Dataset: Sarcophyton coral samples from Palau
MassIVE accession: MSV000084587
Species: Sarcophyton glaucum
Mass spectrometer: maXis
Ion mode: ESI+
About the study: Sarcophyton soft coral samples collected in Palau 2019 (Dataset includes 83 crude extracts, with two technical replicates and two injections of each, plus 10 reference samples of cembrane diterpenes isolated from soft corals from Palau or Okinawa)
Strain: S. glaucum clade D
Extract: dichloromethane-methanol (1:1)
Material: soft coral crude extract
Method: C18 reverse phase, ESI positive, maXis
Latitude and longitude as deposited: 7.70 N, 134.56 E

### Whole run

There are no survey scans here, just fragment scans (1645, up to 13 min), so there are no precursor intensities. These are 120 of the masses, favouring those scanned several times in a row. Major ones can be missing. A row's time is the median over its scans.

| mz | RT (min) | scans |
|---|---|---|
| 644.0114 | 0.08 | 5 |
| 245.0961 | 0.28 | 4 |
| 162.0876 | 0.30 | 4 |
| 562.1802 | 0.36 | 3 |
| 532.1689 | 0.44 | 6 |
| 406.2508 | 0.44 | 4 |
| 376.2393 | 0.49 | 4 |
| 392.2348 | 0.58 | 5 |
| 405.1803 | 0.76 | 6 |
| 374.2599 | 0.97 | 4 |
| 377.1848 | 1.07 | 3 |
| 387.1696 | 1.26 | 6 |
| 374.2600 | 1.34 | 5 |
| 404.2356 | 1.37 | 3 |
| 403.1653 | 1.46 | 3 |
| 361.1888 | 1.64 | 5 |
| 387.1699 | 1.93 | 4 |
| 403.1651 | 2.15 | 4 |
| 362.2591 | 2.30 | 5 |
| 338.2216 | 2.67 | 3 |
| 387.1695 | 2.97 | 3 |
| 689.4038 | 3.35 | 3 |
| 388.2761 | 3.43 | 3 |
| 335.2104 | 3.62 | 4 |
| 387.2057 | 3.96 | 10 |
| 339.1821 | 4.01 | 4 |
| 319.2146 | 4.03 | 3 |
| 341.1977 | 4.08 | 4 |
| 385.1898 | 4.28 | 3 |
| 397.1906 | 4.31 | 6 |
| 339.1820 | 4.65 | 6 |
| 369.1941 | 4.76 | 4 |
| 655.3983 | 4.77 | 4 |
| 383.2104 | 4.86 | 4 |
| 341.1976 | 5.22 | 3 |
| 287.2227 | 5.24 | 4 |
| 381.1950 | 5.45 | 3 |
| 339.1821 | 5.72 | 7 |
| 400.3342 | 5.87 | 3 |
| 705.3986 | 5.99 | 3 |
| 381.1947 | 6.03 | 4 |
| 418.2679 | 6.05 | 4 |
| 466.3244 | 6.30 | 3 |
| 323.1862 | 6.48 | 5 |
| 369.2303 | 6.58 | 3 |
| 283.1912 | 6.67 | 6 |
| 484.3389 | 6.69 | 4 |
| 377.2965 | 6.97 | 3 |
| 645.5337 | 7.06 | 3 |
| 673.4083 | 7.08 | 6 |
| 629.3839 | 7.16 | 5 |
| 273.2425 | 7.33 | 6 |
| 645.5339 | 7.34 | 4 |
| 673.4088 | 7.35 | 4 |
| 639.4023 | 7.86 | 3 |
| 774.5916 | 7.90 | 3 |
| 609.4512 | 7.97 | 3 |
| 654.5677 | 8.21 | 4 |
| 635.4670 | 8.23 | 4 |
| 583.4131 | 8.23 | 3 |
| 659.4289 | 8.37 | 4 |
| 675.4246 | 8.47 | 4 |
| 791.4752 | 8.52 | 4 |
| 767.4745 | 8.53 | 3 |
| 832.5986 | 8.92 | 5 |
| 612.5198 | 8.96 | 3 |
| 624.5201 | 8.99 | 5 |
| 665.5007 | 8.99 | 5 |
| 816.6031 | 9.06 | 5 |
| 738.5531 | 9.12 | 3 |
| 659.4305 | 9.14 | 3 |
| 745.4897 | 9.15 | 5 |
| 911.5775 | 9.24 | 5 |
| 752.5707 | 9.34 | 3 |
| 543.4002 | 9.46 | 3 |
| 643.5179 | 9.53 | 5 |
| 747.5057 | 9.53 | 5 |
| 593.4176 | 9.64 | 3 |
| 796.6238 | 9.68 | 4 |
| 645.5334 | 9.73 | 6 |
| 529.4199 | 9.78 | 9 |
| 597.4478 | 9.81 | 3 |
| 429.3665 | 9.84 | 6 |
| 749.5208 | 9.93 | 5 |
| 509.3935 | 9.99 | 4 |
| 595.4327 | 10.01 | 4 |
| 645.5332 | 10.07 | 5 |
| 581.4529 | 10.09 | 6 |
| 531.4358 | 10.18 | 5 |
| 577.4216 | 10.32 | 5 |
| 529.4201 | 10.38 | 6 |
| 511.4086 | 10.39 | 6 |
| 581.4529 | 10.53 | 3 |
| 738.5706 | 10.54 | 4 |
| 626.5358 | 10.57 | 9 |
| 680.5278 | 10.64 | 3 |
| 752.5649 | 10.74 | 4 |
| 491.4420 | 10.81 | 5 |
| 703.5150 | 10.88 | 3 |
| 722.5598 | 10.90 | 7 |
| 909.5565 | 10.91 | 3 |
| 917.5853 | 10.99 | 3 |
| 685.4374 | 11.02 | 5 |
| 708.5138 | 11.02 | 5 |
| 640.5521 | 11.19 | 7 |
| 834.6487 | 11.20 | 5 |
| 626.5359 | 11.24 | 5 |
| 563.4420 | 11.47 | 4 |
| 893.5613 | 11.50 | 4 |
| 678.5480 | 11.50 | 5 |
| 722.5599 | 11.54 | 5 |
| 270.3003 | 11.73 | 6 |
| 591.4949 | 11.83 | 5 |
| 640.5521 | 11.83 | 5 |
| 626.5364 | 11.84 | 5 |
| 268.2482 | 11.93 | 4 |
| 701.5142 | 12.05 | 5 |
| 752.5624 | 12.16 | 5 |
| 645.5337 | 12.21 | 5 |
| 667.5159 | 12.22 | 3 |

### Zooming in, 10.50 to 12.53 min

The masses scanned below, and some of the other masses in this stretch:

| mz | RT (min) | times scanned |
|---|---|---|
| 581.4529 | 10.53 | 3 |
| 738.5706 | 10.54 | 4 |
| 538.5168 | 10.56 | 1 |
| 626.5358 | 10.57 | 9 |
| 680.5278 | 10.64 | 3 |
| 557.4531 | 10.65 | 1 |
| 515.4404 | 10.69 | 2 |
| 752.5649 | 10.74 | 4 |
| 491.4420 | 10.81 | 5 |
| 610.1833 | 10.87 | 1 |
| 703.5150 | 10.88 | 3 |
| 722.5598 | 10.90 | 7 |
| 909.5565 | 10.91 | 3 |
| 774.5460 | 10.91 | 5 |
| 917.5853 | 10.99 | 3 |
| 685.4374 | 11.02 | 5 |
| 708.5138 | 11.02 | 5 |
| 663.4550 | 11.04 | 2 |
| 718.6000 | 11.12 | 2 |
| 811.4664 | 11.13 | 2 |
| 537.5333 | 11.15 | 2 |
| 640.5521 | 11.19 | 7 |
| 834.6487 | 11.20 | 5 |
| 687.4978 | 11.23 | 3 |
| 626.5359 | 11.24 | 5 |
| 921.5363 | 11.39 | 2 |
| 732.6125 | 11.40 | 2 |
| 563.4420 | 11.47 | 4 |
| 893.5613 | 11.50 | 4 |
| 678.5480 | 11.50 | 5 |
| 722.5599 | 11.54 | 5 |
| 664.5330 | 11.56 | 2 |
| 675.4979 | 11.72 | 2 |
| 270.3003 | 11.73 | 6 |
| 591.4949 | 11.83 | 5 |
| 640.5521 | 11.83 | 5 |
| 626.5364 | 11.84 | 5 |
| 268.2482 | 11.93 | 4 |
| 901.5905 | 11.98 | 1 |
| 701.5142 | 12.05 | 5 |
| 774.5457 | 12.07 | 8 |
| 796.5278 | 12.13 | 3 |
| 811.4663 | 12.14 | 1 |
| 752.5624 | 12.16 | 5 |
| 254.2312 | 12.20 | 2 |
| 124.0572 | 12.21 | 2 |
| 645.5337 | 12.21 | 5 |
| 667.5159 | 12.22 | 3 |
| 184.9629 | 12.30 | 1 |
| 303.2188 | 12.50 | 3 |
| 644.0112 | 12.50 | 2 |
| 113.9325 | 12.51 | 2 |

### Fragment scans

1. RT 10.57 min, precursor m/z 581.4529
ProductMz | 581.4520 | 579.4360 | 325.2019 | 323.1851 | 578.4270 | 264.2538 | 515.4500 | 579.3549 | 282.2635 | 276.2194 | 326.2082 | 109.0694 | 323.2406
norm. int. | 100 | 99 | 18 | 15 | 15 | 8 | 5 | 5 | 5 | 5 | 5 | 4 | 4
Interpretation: Candidate ion formulas, none certain: C33H61N2O6+ 0.21.

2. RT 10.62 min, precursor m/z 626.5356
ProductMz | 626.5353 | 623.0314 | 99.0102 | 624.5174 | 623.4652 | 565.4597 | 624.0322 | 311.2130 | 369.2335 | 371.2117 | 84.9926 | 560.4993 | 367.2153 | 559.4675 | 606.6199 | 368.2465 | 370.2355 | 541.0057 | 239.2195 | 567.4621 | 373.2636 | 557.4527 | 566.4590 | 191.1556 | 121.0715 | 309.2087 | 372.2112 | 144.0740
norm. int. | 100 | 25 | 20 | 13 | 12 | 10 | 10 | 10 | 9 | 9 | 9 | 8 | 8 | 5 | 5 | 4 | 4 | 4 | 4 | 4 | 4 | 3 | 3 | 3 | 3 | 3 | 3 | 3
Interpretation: Losses from the precursor: C3H9N to 567.4621.

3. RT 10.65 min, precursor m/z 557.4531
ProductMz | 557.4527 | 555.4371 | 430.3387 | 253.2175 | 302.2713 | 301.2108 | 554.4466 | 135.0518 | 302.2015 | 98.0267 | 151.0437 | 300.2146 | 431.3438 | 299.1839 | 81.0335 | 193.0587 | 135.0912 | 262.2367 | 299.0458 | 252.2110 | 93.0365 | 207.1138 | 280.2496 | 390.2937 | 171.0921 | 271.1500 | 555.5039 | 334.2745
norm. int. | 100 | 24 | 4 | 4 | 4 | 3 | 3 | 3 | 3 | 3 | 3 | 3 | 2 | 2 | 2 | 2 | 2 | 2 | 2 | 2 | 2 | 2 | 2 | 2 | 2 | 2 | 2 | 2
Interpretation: Low-mass fragments fit 171.0921 C11H11N2+, 135.0912 C8H11N2+, 81.0335 C5H5O+. Candidate ion formulas, none certain: C31H61N2O6+ 0.15.

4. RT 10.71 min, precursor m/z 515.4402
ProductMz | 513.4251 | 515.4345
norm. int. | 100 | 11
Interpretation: Candidate ion formulas, none certain: C33H59N2S+ 0.24.

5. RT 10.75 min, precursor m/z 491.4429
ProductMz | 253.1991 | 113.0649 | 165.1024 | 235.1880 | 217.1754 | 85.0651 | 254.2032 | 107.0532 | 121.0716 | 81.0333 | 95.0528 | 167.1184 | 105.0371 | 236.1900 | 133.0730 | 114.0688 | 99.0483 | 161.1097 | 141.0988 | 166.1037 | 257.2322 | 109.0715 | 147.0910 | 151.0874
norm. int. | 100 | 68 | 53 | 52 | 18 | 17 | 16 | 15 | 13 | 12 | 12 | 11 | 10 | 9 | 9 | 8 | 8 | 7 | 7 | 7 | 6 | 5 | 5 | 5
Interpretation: Low-mass fragments fit 167.1184 C9H15N2O+, 165.1024 C9H13N2O+, 85.0651 C5H9O+, 81.0333 C5H5O+.

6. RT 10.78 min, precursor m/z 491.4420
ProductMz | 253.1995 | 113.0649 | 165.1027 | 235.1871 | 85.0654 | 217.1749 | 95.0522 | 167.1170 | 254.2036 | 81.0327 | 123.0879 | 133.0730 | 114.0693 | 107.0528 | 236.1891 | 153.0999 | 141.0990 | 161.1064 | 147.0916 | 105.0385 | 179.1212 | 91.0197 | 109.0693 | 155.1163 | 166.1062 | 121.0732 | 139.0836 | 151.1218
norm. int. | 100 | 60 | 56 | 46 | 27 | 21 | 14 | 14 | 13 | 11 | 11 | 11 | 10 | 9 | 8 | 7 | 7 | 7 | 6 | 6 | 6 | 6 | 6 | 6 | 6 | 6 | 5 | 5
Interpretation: Low-mass fragments fit 165.1027 C9H13N2O+.

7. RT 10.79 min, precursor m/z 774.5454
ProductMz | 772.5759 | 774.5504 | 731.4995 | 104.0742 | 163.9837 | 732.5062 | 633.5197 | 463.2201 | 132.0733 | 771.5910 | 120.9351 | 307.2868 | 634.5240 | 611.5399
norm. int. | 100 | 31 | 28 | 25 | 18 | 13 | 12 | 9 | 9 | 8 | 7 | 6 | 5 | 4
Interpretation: Tentative composition C45H77NO7P+. A better scan would help confirm this.

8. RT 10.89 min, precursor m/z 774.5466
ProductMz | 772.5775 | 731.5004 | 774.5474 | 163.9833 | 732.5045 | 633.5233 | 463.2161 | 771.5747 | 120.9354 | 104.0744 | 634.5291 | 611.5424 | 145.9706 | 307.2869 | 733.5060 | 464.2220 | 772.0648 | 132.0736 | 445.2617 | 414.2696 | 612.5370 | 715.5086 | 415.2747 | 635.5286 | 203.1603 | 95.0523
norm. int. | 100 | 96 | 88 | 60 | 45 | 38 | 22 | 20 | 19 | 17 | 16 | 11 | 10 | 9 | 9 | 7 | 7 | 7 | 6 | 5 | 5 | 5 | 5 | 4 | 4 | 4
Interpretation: Tentative composition C45H77NO7P+. A better scan would help confirm this.

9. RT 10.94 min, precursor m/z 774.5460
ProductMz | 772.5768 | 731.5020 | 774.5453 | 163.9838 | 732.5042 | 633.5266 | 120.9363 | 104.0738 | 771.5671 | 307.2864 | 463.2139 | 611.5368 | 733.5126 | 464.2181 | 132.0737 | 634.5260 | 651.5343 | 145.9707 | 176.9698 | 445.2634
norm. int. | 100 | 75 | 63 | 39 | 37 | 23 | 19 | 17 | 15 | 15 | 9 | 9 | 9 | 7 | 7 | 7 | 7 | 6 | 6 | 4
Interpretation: Tentative composition C45H77NO7P+. A better scan would help confirm this.

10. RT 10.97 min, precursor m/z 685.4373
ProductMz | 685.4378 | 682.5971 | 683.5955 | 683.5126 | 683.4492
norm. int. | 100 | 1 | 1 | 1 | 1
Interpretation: The ion is C42H63NaO4P+. Another ion of the same compound would help confirm this.

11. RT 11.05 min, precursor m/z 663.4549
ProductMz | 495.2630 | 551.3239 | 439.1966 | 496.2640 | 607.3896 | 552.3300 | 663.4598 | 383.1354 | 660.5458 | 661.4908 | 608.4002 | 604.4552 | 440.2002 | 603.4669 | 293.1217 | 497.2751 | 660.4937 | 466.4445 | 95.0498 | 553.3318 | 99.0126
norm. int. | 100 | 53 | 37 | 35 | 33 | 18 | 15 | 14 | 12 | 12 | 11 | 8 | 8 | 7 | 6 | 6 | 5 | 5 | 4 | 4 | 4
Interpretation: The ion is C42H64O4P+. A better scan would help confirm this.

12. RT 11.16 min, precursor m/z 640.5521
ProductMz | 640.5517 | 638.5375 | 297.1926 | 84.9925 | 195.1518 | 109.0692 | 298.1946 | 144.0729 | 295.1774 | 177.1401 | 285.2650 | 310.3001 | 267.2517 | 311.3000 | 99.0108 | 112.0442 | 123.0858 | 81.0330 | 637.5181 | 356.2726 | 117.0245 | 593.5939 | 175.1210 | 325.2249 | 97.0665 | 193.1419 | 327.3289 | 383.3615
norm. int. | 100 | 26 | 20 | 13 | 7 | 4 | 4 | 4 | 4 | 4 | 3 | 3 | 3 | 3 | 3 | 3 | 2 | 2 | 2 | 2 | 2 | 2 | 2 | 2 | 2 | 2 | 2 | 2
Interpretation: Candidate ion formulas, none certain: C38H74NO6+ 0.45.

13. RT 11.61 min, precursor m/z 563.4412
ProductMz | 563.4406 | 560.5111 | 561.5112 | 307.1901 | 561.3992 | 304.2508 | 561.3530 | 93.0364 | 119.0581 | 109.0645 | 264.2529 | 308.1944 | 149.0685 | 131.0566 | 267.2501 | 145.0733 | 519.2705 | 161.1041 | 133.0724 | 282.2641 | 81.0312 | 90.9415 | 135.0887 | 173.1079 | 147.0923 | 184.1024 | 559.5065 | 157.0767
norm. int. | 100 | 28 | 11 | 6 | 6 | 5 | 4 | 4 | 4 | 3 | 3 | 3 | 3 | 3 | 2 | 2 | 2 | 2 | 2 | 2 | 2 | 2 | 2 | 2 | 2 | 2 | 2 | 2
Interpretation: Low-mass fragments fit 173.1079 C11H13N2+, 109.0645 C7H9O+.

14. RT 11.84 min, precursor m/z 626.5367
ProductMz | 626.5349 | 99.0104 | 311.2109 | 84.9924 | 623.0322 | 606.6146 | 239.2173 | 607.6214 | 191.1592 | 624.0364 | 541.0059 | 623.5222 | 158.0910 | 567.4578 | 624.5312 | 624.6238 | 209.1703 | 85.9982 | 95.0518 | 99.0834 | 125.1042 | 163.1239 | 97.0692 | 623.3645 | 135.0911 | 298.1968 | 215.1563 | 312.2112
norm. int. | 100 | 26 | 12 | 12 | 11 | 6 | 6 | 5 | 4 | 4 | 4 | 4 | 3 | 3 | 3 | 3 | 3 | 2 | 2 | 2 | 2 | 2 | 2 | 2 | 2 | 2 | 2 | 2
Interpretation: Low-mass fragments fit 135.0911 C8H11N2+.

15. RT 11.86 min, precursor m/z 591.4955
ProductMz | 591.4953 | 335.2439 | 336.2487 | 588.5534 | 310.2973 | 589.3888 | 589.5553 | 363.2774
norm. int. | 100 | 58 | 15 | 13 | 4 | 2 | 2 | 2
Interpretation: Candidate ion formulas, none certain: C32H67N2O7+ 0.11.

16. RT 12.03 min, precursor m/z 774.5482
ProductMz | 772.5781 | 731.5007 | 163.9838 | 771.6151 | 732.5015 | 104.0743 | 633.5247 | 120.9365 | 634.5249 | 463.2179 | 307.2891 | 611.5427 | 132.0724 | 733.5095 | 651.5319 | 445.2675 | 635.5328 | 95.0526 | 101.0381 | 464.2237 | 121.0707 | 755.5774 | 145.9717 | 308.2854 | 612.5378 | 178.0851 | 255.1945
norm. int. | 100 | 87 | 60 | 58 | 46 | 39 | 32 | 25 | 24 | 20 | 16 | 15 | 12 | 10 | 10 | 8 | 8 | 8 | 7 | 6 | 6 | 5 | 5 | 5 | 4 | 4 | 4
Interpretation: Losses from the precursor: C3H6 to 732.5015. Low-mass fragments fit 101.0381 C8H5+.

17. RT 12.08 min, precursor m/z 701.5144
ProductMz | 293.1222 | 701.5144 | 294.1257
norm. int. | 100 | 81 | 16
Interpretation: Candidate ion formulas, none certain: C39H74O8P+ 0.25.

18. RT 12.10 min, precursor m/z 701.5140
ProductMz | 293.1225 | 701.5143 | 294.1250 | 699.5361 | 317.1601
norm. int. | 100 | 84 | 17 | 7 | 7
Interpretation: Candidate ion formulas, none certain: C39H74O8P+ 0.39; C38H73N2O7S+ 0.38.

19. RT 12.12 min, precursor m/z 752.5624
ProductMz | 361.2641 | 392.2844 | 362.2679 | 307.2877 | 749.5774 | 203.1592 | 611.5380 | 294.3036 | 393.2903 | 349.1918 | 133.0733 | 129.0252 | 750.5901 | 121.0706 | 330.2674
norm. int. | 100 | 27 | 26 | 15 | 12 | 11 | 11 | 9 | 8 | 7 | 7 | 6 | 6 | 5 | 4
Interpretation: The ion is C43H79NO7P+. A better scan would help confirm this.

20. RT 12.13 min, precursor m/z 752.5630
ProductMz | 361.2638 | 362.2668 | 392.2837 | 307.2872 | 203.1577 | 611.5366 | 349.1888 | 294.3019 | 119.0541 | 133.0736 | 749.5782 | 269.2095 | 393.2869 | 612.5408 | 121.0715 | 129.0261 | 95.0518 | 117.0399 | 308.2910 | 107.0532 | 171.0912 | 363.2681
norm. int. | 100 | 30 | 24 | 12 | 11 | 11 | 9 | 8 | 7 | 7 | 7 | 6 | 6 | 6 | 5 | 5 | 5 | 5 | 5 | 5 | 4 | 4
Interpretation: Tentative composition C43H79NO7P+. A better scan would help confirm this.

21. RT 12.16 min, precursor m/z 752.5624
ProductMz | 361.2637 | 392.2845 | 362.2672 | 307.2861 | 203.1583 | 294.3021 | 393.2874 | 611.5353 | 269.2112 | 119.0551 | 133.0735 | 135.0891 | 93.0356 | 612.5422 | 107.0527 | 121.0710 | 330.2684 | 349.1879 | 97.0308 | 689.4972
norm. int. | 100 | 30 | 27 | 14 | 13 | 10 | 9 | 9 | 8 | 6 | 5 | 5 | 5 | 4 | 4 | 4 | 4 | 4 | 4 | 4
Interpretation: The ion is C43H79NO7P+. A better scan would help confirm this.

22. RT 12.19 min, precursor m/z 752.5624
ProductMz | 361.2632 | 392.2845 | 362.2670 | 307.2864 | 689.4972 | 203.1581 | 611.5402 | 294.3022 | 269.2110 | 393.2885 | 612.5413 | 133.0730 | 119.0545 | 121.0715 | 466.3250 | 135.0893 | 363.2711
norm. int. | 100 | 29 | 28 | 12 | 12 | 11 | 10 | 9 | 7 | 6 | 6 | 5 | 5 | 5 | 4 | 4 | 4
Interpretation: The ion is C43H79NO7P+. A better scan would help confirm this.

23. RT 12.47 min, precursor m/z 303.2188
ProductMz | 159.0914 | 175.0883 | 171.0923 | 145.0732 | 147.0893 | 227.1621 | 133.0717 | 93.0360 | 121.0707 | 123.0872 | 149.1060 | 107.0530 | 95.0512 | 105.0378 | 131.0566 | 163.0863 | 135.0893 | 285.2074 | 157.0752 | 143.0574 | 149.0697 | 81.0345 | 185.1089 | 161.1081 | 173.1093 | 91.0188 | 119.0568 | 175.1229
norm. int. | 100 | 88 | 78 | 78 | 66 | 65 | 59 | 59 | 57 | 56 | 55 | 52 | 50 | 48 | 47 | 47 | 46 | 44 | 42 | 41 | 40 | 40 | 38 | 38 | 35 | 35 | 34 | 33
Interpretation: Losses from the precursor: H2O to 285.2074. Low-mass fragments fit 171.0923 C11H11N2+.

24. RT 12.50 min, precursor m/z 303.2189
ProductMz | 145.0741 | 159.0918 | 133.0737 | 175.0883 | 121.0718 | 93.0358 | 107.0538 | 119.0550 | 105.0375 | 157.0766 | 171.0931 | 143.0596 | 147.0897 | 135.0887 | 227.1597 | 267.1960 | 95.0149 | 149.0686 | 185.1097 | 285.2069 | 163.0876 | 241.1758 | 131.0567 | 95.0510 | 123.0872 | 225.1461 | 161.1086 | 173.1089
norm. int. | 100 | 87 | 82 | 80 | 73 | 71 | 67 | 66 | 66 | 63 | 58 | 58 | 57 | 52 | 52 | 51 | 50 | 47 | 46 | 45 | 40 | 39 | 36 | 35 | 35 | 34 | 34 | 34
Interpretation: Losses from the precursor: H2O to 285.2069. Low-mass fragments fit 157.0766 C10H9N2+.

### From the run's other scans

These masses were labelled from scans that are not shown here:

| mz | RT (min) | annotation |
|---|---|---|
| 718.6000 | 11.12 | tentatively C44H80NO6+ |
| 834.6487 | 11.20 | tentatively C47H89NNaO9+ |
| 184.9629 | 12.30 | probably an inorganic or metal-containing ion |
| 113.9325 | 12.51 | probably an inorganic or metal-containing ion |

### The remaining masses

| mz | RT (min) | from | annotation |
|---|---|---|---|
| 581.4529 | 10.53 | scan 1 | unknown |
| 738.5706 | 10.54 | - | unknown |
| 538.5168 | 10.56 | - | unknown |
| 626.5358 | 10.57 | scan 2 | unknown |
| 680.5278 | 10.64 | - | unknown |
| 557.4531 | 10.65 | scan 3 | unknown |
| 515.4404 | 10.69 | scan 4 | unknown |
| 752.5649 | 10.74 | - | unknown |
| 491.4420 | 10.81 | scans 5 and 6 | unknown |
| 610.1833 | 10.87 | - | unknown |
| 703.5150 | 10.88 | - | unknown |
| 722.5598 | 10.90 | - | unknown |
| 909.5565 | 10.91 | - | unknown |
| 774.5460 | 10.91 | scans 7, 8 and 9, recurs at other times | tentatively C45H77NO7P+ (perhaps background, or a peak's tail) |
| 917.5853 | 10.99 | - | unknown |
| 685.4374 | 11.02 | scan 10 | probably C42H63NaO4P+ |
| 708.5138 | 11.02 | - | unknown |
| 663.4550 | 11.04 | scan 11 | probably C42H64O4P+ |
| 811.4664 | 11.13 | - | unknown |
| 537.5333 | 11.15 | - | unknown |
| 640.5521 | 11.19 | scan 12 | unknown |
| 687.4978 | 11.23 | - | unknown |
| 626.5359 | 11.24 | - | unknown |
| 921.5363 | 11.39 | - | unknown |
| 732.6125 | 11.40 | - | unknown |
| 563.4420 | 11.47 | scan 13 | unknown |
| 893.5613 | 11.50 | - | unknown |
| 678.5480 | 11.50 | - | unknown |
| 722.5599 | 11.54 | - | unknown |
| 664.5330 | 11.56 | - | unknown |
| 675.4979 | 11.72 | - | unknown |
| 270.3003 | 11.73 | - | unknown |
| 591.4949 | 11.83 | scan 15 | unknown |
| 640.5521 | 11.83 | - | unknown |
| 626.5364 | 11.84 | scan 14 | unknown |
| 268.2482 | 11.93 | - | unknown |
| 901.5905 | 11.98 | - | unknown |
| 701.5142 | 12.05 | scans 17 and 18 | unknown |
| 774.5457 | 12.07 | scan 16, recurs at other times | unknown (perhaps background, or a peak's tail) |
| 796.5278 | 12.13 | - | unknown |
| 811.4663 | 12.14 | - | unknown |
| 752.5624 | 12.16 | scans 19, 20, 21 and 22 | probably C43H79NO7P+ |
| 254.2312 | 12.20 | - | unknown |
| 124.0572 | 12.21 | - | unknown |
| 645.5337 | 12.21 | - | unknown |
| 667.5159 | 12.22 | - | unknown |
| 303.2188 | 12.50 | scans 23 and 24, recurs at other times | unknown (perhaps background, or a peak's tail) |
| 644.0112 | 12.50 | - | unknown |